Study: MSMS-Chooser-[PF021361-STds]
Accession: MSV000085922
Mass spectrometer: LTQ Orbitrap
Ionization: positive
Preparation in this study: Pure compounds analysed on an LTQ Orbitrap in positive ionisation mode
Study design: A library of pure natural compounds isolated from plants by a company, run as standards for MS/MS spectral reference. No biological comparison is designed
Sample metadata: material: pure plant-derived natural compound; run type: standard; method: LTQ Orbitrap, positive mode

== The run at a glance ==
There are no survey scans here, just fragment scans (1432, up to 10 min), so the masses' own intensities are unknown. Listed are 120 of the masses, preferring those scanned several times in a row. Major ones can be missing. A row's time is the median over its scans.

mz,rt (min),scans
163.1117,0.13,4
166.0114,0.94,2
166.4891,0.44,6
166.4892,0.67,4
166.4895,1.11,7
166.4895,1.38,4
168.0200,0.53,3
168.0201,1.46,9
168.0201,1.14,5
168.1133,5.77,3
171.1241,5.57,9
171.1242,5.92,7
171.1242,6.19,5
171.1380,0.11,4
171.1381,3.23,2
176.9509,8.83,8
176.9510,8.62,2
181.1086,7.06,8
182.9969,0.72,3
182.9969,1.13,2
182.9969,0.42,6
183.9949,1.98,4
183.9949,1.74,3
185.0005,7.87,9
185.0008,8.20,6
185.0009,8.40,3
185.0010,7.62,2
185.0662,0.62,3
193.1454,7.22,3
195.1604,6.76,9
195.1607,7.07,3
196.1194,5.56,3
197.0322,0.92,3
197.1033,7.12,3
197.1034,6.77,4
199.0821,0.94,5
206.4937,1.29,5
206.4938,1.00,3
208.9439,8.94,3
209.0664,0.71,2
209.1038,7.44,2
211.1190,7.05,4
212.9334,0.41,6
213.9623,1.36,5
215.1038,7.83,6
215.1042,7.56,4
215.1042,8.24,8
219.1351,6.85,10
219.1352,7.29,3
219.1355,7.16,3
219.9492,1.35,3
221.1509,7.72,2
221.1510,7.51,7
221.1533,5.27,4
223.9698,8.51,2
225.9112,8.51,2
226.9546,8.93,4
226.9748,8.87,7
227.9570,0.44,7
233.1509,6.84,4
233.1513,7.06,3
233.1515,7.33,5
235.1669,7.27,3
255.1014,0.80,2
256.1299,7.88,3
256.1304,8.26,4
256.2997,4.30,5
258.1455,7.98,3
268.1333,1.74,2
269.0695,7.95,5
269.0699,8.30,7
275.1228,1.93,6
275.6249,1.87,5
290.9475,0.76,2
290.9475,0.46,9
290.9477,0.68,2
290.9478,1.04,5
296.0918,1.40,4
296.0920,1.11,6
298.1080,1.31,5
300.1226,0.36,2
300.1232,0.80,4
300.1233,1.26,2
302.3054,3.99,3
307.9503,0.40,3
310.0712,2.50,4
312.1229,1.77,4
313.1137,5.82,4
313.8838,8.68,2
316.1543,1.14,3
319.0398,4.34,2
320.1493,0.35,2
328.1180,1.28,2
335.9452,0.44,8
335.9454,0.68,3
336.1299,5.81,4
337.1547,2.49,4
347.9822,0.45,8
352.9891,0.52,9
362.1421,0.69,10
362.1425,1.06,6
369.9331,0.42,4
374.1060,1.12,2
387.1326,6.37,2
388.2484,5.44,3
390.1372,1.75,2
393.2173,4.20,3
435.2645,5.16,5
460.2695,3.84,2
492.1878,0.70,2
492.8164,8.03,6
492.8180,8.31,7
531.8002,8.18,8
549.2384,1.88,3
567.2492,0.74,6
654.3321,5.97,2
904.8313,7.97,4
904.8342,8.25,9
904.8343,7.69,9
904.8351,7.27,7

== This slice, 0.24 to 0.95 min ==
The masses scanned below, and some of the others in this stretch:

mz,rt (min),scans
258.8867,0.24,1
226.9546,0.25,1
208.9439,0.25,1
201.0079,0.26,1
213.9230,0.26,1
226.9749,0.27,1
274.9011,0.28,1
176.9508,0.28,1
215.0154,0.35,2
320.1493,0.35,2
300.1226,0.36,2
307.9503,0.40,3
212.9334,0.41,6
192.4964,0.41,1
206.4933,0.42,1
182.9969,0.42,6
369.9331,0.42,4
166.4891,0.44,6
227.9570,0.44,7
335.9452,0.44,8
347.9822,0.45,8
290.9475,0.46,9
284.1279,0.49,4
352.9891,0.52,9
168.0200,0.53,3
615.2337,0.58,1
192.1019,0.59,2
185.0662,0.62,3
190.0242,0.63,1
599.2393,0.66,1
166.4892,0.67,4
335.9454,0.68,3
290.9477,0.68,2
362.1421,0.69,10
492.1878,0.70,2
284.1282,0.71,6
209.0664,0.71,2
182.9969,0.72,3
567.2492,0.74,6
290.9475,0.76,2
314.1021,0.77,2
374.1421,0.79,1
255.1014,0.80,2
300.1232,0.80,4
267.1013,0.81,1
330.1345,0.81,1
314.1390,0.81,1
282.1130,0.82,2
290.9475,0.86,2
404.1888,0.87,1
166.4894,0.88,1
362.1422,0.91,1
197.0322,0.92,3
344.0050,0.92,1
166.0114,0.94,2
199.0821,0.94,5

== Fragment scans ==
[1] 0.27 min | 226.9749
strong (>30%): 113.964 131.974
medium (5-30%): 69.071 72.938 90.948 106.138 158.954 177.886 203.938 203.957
Reads as inorganic or metal-containing ion.

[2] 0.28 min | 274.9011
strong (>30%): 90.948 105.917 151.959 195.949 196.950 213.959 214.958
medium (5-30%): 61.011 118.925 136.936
Reads as inorganic or metal-containing ion.

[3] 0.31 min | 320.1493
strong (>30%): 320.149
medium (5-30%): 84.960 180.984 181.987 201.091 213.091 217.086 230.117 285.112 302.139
Precursor loses H2O to 302.139, H2O + NH3 to 285.112.

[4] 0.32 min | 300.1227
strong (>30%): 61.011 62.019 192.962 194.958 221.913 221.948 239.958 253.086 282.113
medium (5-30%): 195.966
Reads as metal adduct ion.

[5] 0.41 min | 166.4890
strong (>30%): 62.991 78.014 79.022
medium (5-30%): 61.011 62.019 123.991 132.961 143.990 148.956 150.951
Unassigned.

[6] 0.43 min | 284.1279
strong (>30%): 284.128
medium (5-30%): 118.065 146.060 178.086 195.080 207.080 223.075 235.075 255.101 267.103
The ion is C17H18NO3+.
Annotated peaks: 118.065 C8H8N+; 146.060 C9H8NO+; 178.086 C10H12NO2+; 195.080 C14H11O+; 207.080 C15H11O+; 223.075 C15H11O2+; 235.075 C16H11O2+; 255.101 C16H15O3+; 267.103 C17H15O3+; 284.128 precursor

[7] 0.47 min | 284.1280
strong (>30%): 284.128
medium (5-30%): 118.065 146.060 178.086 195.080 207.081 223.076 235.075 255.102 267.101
The ion is C17H18NO3+.
Annotated peaks: 118.065 C8H8N+; 146.060 C9H8NO+; 178.086 C10H12NO2+; 195.080 C14H11O+; 207.081 C15H11O+; 223.076 C15H11O2+; 235.075 C16H11O2+; 255.102 C16H15O3+; 267.101 C17H15O3+; 284.128 precursor

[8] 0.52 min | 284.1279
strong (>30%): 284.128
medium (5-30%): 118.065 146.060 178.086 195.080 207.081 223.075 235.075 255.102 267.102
The ion is C17H18NO3+.
Annotated peaks: 118.065 C8H8N+; 146.060 C9H8NO+; 178.086 C10H12NO2+; 195.080 C14H11O+; 207.081 C15H11O+; 223.075 C15H11O2+; 235.075 C16H11O2+; 255.102 C16H15O3+; 267.102 C17H15O3+; 284.128 precursor

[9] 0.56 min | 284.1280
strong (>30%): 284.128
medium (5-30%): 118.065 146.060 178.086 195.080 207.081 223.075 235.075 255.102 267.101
The ion is C17H18NO3+.
Annotated peaks: 118.065 C8H8N+; 146.060 C9H8NO+; 178.086 C10H12NO2+; 195.080 C14H11O+; 207.081 C15H11O+; 223.075 C15H11O2+; 235.075 C16H11O2+; 255.102 C16H15O3+; 267.101 C17H15O3+; 284.128 precursor

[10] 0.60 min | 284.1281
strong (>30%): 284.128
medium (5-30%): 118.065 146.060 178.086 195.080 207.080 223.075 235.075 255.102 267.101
The ion is C17H18NO3+.
Annotated peaks: 118.065 C8H8N+; 146.060 C9H8NO+; 178.086 C10H12NO2+; 195.080 C14H11O+; 207.080 C15H11O+; 223.075 C15H11O2+; 235.075 C16H11O2+; 255.102 C16H15O3+; 267.101 C17H15O3+; 284.128 precursor

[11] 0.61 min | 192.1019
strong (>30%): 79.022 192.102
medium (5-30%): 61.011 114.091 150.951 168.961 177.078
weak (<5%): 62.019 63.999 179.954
Best ion formula, uncertain: C11H14NO2+.

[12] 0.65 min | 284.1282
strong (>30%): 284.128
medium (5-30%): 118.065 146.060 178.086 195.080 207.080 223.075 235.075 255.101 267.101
The ion is C17H18NO3+.
Annotated peaks: 118.065 C8H8N+; 146.060 C9H8NO+; 178.086 C10H12NO2+; 195.080 C14H11O+; 207.080 C15H11O+; 223.075 C15H11O2+; 235.075 C16H11O2+; 255.101 C16H15O3+; 267.101 C17H15O3+; 284.128 precursor

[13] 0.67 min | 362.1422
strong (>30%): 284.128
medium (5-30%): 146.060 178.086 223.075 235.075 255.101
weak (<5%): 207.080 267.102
C19H24NO4S+; most likely C19H23NO4S as [M+H]+. No structure assigned.
Annotated peaks: 146.060 C9H8NO+; 178.086 C10H12NO2+; 207.080 C15H11O+; 223.075 C15H11O2+; 235.075 C16H11O2+; 255.101 C16H15O3+; 267.102 C17H15O3+; 284.128 C17H18NO3+

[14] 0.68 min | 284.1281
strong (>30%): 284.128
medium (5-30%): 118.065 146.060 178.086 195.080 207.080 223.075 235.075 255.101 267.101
The ion is C17H18NO3+.
Annotated peaks: 118.065 C8H8N+; 146.060 C9H8NO+; 178.086 C10H12NO2+; 195.080 C14H11O+; 207.080 C15H11O+; 223.075 C15H11O2+; 235.075 C16H11O2+; 255.101 C16H15O3+; 267.101 C17H15O3+; 284.128 precursor

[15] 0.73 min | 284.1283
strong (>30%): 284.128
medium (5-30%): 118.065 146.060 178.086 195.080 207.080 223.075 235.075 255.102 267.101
The ion is C17H18NO3+.
Annotated peaks: 118.065 C8H8N+; 146.060 C9H8NO+; 178.086 C10H12NO2+; 195.080 C14H11O+; 207.080 C15H11O+; 223.075 C15H11O2+; 235.075 C16H11O2+; 255.102 C16H15O3+; 267.101 C17H15O3+; 284.128 precursor

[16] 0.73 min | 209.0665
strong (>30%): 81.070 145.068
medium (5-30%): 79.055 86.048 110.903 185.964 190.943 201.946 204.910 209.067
C8H17O2S2+; most likely C8H16O2S2 as [M+H]+. No structure assigned.
Annotated peaks: 79.055 C6H7+; 81.070 C6H9+; 145.068 C7H13OS+; 209.067 precursor

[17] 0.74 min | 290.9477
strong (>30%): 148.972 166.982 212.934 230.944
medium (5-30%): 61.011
Reads as inorganic or metal-containing ion.

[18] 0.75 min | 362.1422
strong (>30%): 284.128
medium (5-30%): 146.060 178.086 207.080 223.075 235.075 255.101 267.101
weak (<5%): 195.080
C19H24NO4S+; most likely C19H23NO4S as [M+H]+. No structure assigned.
Annotated peaks: 146.060 C9H8NO+; 178.086 C10H12NO2+; 195.080 C14H11O+; 207.080 C15H11O+; 223.075 C15H11O2+; 235.075 C16H11O2+; 255.101 C16H15O3+; 267.101 C17H15O3+; 284.128 C17H18NO3+

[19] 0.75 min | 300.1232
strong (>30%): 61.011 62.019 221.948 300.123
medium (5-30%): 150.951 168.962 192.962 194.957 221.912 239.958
Reads as metal adduct ion.

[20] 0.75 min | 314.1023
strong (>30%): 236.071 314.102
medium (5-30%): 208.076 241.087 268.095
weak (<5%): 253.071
Best ion formula, uncertain: C17H16NO5+.
Annotated peaks: 208.076 C14H10NO+; 236.071 C15H10NO2+; 241.087 C15H13O3+; 268.095 C16H14NO3+; 314.102 precursor

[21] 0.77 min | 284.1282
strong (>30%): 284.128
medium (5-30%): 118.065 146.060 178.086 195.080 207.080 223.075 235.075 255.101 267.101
The ion is C17H18NO3+.
Annotated peaks: 118.065 C8H8N+; 146.060 C9H8NO+; 178.086 C10H12NO2+; 195.080 C14H11O+; 207.080 C15H11O+; 223.075 C15H11O2+; 235.075 C16H11O2+; 255.101 C16H15O3+; 267.101 C17H15O3+; 284.128 precursor

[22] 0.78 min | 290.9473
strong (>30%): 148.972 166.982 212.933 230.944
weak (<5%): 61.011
Reads as inorganic or metal-containing ion.

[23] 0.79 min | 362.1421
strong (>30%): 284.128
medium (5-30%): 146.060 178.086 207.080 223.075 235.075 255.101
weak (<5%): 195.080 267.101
C19H24NO4S+; most likely C19H23NO4S as [M+H]+. No structure assigned.
Annotated peaks: 146.060 C9H8NO+; 178.086 C10H12NO2+; 195.080 C14H11O+; 207.080 C15H11O+; 223.075 C15H11O2+; 235.075 C16H11O2+; 255.101 C16H15O3+; 267.101 C17H15O3+; 284.128 C17H18NO3+

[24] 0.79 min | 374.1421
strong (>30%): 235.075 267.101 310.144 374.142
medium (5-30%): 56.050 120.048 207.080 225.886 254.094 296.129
Tentatively N-Deacetylthiocolchicine, COc1cc2c(c(OC)c1OC)-c1ccc(SC)c(=O)cc1C(N)CC2 (C20H23NO4S, [M+H]+).
Annotated peaks: 56.050 C3H6N+; 120.048 C4H10NOS+; 207.080 C15H11O+; 235.075 C16H11O2+; 267.101 C17H15O3+; 296.129 C18H18NO3+; 310.144 C19H20NO3+; 374.142 precursor
Possible structures for C20H23NO4S [M+H]+ (probability): N-Deacetylthiocolchicine, COc1cc2c(c(OC)c1OC)-c1ccc(SC)c(=O)cc1C(N)CC2 63%; not listed 37%

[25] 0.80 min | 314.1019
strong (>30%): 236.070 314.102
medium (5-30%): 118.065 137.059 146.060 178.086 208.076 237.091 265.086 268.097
Best ion formula, uncertain: C17H16NO5+.
Annotated peaks: 118.065 C8H8N+; 137.059 C8H9O2+; 146.060 C9H8NO+; 178.086 C10H12NO2+; 208.076 C14H10NO+; 236.070 C15H10NO2+; 237.091 C16H13O2+; 268.097 C16H14NO3+; 314.102 precursor

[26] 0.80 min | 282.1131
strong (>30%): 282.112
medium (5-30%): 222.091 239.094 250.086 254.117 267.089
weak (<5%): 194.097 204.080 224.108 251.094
The ion is C17H16NO3+.
Annotated peaks: 194.097 C14H12N+; 204.080 C15H10N+; 222.091 C15H12NO+; 224.108 C15H14NO+; 250.086 C16H12NO2+; 254.117 C16H16NO2+; 282.112 precursor

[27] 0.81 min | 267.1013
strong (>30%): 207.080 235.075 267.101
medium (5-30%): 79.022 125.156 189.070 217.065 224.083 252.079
Best ion formula, uncertain: C17H15O3+.
Annotated peaks: 189.070 C15H9+; 207.080 C15H11O+; 217.065 C16H9O+; 235.075 C16H11O2+; 267.101 precursor

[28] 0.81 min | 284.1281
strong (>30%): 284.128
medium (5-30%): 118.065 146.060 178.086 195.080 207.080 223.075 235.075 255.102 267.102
The ion is C17H18NO3+.
Annotated peaks: 118.065 C8H8N+; 146.060 C9H8NO+; 178.086 C10H12NO2+; 195.080 C14H11O+; 207.080 C15H11O+; 223.075 C15H11O2+; 235.075 C16H11O2+; 255.102 C16H15O3+; 267.102 C17H15O3+; 284.128 precursor

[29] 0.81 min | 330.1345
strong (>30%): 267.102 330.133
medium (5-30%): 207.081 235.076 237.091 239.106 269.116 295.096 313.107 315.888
Best ion formula, uncertain: C18H20NO5+.
Annotated peaks: 207.081 C15H11O+; 235.076 C16H11O2+; 237.091 C16H13O2+; 239.106 C16H15O2+; 267.102 C17H15O3+; 269.116 C17H17O3+; 295.096 C18H15O4+; 313.107 C18H17O5+; 330.133 precursor

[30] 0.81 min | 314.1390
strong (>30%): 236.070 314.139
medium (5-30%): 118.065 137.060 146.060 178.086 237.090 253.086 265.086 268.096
The ion is C18H20NO4+.
Annotated peaks: 118.065 C8H8N+; 137.060 C8H9O2+; 146.060 C9H8NO+; 178.086 C10H12NO2+; 236.070 C15H10NO2+; 237.090 C16H13O2+; 253.086 C16H13O3+; 265.086 C17H13O3+; 268.096 C16H14NO3+; 314.139 precursor

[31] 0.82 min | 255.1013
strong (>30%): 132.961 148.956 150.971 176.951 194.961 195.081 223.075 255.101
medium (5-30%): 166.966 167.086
Precursor loses CH4O to 223.075, C2H4O2 to 195.081.

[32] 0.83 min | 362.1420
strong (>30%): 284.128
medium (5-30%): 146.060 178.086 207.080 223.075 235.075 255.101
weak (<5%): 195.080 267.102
C19H24NO4S+; most likely C19H23NO4S as [M+H]+. No structure assigned.
Annotated peaks: 146.060 C9H8NO+; 178.086 C10H12NO2+; 195.080 C14H11O+; 207.080 C15H11O+; 223.075 C15H11O2+; 235.075 C16H11O2+; 255.101 C16H15O3+; 267.102 C17H15O3+; 284.128 C17H18NO3+

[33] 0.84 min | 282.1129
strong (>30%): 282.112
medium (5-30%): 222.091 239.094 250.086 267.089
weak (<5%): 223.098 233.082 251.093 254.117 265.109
The ion is C17H16NO3+.
Annotated peaks: 222.091 C15H12NO+; 250.086 C16H12NO2+; 254.117 C16H16NO2+; 282.112 precursor

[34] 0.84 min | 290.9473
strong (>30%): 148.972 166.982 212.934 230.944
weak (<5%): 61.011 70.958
Reads as inorganic or metal-containing ion.

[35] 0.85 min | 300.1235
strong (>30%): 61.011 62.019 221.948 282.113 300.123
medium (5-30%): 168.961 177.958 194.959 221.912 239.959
Reads as metal adduct ion.

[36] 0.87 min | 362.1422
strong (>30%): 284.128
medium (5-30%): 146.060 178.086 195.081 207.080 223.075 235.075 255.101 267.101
C19H24NO4S+; most likely C19H23NO4S as [M+H]+. No structure assigned.
Annotated peaks: 146.060 C9H8NO+; 178.086 C10H12NO2+; 195.081 C14H11O+; 207.080 C15H11O+; 223.075 C15H11O2+; 235.075 C16H11O2+; 255.101 C16H15O3+; 267.101 C17H15O3+; 284.128 C17H18NO3+

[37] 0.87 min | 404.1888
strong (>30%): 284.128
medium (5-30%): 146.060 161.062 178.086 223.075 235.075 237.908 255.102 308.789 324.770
Candidate ion formulas, none certain: C22H27FNO5+ 0.10.

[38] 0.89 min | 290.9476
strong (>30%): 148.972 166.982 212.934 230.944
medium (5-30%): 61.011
Reads as inorganic or metal-containing ion.

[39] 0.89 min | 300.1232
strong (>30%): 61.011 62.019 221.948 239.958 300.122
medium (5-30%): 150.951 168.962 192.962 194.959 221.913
Reads as metal adduct ion.

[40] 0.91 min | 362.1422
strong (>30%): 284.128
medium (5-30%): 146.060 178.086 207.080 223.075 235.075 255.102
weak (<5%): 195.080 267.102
C19H24NO4S+; most likely C19H23NO4S as [M+H]+. No structure assigned.
Annotated peaks: 146.060 C9H8NO+; 178.086 C10H12NO2+; 195.080 C14H11O+; 207.080 C15H11O+; 223.075 C15H11O2+; 235.075 C16H11O2+; 255.102 C16H15O3+; 267.102 C17H15O3+; 284.128 C17H18NO3+

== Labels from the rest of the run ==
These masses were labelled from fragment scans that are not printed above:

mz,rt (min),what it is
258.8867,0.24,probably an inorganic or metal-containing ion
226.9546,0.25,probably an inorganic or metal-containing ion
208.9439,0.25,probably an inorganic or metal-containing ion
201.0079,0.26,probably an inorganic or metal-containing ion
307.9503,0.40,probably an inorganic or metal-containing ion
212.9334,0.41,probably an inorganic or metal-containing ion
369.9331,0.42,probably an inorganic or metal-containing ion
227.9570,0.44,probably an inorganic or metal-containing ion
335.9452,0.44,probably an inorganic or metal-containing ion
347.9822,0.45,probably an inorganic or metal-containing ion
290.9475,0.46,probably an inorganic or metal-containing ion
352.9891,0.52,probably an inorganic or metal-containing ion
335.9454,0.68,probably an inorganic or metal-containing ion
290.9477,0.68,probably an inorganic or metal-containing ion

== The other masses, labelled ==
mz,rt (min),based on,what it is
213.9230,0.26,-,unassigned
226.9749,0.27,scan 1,probably an inorganic or metal-containing ion
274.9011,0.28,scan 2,probably an inorganic or metal-containing ion
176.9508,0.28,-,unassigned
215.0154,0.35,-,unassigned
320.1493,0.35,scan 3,unassigned
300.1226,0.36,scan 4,probably a metal adduct ion
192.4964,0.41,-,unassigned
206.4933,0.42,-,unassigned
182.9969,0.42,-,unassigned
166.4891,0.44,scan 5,unassigned
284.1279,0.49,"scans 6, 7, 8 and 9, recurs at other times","C17H18NO3+ (perhaps background, or a peak's tail)"
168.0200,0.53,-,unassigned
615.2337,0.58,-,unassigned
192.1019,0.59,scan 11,tentatively C11H14NO2+
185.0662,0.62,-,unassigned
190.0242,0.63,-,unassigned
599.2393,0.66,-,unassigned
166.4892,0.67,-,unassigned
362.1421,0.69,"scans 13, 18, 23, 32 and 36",probably C19H23NO4S [M+H]+
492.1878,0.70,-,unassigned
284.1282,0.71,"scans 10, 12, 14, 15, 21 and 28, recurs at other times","C17H18NO3+ (perhaps background, or a peak's tail)"
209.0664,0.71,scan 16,probably C8H16O2S2 [M+H]+
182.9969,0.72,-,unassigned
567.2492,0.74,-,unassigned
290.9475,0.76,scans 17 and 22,probably an inorganic or metal-containing ion
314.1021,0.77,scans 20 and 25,tentatively C17H16NO5+
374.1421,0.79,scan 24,"tentatively N-Deacetylthiocolchicine, C20H23NO4S [M+H]+"
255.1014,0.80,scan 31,unassigned
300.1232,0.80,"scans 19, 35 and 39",probably a metal adduct ion
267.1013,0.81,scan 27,tentatively C17H15O3+
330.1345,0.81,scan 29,tentatively C18H20NO5+
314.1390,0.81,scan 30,C18H20NO4+
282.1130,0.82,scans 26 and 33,C17H16NO3+
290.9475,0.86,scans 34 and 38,probably an inorganic or metal-containing ion
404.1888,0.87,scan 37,unassigned
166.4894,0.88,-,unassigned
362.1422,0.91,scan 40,probably C19H23NO4S [M+H]+
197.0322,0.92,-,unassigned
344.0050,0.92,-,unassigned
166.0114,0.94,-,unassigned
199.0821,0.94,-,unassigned